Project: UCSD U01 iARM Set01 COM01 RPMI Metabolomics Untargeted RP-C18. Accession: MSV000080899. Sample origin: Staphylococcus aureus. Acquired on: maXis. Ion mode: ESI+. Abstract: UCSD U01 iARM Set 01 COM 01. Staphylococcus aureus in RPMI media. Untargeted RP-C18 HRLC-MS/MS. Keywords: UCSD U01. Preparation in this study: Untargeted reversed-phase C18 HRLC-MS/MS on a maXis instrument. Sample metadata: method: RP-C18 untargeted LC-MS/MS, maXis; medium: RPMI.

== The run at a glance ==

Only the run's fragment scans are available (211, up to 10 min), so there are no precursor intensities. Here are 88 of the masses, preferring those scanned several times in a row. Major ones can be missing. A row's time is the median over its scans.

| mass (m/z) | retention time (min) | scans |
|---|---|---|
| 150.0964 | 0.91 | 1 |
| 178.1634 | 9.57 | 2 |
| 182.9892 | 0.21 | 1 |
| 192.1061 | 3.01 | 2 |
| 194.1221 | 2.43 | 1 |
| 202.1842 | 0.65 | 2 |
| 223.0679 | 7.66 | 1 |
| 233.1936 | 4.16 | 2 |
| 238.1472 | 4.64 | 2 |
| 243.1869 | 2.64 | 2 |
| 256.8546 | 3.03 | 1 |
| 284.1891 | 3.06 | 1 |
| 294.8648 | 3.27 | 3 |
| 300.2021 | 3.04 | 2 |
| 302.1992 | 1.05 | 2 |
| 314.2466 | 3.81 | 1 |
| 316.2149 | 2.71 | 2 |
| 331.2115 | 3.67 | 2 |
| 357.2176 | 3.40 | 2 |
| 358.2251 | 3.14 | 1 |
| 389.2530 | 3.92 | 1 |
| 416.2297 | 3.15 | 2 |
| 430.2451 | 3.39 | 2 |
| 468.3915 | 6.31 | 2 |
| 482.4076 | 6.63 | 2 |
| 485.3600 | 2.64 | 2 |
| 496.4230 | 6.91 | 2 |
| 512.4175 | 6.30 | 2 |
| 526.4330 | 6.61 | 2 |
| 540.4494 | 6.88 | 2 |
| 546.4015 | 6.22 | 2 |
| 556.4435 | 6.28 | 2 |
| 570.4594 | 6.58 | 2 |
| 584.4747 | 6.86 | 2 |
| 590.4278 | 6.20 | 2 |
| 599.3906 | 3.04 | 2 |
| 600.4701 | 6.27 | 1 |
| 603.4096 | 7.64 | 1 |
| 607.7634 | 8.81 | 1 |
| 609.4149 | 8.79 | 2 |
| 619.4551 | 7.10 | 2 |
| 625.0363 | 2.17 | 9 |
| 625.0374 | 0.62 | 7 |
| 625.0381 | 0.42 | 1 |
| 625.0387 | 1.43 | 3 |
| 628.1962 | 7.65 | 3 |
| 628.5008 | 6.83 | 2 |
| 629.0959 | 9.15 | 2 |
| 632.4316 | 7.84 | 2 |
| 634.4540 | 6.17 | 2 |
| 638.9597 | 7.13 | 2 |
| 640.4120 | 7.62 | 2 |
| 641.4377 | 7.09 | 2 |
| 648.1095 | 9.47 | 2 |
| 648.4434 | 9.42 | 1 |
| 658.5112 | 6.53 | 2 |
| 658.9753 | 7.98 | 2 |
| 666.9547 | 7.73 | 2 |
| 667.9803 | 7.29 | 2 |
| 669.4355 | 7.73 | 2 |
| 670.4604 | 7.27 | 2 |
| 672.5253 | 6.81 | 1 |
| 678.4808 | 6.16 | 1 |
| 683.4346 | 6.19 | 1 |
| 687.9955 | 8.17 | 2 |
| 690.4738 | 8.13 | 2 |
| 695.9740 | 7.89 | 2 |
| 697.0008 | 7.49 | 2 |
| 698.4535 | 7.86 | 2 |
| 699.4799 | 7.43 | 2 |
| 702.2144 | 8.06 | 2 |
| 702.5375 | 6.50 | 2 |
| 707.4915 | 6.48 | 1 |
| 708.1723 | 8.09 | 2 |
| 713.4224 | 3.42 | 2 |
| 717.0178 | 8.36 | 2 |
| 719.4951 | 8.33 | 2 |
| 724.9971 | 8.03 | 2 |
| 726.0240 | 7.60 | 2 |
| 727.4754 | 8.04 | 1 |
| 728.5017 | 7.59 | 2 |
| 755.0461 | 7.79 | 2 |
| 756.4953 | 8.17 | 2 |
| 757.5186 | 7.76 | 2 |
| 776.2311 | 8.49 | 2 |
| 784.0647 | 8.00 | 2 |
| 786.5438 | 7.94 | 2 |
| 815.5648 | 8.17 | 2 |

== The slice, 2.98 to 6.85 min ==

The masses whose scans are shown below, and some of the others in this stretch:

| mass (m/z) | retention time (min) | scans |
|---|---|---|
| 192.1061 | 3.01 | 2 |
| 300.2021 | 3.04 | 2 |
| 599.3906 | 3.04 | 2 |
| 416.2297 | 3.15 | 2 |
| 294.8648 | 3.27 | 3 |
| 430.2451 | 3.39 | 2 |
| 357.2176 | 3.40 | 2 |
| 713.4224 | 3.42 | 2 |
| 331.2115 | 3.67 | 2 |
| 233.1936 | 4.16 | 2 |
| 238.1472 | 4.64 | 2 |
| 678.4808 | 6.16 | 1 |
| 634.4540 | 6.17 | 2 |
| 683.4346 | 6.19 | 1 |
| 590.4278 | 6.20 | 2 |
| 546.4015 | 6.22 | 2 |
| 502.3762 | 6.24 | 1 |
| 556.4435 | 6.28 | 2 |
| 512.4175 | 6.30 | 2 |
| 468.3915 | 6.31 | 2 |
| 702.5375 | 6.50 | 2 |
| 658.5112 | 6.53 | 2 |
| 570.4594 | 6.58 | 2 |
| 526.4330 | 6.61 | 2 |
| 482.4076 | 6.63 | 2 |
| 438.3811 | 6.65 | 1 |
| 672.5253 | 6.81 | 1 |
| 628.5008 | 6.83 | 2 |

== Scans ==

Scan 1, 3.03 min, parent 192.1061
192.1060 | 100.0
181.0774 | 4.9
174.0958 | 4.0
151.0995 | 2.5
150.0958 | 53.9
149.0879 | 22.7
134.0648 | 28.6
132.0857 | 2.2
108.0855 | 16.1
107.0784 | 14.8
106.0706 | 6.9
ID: Neutral losses: C2H2O to 150.0958. Tentative formulas, best first: C8H18NO2S+ 0.69. Top candidate: [M+H]+ of C8H17NO2S. If C8H18NO2S+: peaks explained: 174.0958 C8H16NOS+, 150.0958 C6H16NOS+, 134.0648 C5H12NOS+, 132.0857 C6H14NS+. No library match.

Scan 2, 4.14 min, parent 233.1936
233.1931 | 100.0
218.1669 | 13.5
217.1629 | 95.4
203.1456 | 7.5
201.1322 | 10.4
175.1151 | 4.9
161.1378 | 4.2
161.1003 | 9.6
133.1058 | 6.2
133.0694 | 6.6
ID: Tentative formulas, best first: C13H29OS+ 0.37. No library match.

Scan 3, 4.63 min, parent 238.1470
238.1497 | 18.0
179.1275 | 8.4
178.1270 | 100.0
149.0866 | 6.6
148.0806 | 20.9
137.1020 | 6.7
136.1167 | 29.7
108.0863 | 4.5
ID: Neutral losses: C2H4O2 to 178.1270. Tentative formulas, best first: C10H24NO3S+ 0.20. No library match.

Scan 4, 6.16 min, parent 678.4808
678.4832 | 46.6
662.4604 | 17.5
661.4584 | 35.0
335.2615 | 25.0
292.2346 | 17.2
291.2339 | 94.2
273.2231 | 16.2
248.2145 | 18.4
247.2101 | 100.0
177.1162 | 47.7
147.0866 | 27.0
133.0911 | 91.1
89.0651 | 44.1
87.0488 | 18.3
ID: Neutral losses: NH3 to 661.4584. Assigned product ions: 661.4584 C35H65O11+, 291.2339 C19H31O2+, 273.2231 C19H29O+. Tentative composition C35H68NO11+.

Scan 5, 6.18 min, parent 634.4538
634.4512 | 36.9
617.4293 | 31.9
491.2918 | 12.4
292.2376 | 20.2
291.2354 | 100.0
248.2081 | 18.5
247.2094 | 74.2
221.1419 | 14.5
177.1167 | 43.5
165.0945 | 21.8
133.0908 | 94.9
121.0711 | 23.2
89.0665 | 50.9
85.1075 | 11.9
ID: Neutral losses: NH3 to 617.4293. Assigned ions: 617.4293 C33H61O10+, 291.2354 C19H31O2+. Composition C33H64NO10+; not identified further. Some main peaks are unassigned, so the spectrum may be mixed.

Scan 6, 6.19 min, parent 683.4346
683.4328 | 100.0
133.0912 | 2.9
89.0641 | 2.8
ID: Tentative composition C35H64NaO11+. Another ion of the same compound would help confirm this.

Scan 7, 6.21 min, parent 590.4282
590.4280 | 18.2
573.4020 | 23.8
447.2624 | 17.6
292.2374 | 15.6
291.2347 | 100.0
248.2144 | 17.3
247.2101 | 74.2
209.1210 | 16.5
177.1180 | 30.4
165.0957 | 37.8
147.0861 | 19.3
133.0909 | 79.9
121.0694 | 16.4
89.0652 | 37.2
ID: Neutral losses: NH3 to 573.4020. Tentative composition C31H60NO9+. A better scan would help confirm this.

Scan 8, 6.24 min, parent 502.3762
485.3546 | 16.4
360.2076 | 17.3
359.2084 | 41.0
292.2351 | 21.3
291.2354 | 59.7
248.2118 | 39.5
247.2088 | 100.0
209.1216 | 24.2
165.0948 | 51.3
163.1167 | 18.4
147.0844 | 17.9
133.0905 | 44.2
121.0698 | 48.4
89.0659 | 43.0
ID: Tentative composition C27H52NO7+. The call may need more than this one scan.

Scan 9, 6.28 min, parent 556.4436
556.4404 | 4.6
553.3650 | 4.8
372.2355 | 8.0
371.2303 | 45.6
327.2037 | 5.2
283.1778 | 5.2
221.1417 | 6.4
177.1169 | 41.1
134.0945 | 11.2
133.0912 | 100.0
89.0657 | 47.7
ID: Tentative composition C28H62NO9+. The call may need more than this one scan. Some main peaks are unassigned, so the spectrum may be mixed.

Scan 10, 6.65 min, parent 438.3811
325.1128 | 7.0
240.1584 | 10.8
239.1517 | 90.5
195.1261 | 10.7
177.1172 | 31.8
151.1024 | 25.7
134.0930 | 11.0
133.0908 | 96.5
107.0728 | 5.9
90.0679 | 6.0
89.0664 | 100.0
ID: Tentative composition C23H52NO6+. A better scan would help confirm this. Some main peaks are unassigned, so the spectrum may be mixed.

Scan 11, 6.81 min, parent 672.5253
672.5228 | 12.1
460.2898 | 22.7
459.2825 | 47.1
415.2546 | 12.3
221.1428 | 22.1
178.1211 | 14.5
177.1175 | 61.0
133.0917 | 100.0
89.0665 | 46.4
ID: Tentative formulas, best first: C38H74NO6S+ 0.23. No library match.

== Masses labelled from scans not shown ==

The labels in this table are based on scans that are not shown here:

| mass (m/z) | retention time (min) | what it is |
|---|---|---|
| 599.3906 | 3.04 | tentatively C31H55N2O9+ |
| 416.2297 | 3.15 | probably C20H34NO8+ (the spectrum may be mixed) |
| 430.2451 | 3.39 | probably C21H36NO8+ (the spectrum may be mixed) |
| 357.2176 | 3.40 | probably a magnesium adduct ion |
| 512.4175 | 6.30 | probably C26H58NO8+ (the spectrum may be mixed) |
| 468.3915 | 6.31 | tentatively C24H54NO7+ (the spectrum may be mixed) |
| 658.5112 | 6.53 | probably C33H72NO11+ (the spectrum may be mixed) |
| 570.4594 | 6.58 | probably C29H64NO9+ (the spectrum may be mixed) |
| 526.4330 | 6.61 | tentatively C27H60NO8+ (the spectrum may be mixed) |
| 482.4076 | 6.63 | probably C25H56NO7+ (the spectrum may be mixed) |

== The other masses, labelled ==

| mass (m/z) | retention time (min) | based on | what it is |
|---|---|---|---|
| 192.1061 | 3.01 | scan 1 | unknown |
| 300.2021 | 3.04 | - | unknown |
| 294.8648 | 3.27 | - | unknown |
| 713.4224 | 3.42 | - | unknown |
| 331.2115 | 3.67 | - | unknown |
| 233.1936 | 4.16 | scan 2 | unknown |
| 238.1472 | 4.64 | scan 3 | unknown |
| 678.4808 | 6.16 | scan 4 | tentatively C35H68NO11+, in a PEG-type series, so probably a contaminant |
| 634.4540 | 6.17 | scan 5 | probably C33H64NO10+ (the spectrum may be mixed), in a PEG-type series, so probably a contaminant |
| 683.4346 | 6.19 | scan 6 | tentatively C35H64NaO11+ |
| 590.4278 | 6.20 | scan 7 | tentatively C31H60NO9+, in a PEG-type series, so probably a contaminant |
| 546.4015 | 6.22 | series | probably a PEG-type polymer or detergent, one of a series 44.026 Da apart in neutral mass |
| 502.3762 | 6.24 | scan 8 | tentatively C27H52NO7+, in a PEG-type series, so probably a contaminant |
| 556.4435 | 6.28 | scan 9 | tentatively C28H62NO9+ (the spectrum may be mixed) |
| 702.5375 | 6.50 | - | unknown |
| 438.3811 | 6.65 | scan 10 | tentatively C23H52NO6+ (the spectrum may be mixed) |
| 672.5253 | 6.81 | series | probably a PEG-type polymer or detergent, one of a series 44.026 Da apart in neutral mass |
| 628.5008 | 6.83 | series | probably a PEG-type polymer or detergent, one of a series 44.026 Da apart in neutral mass |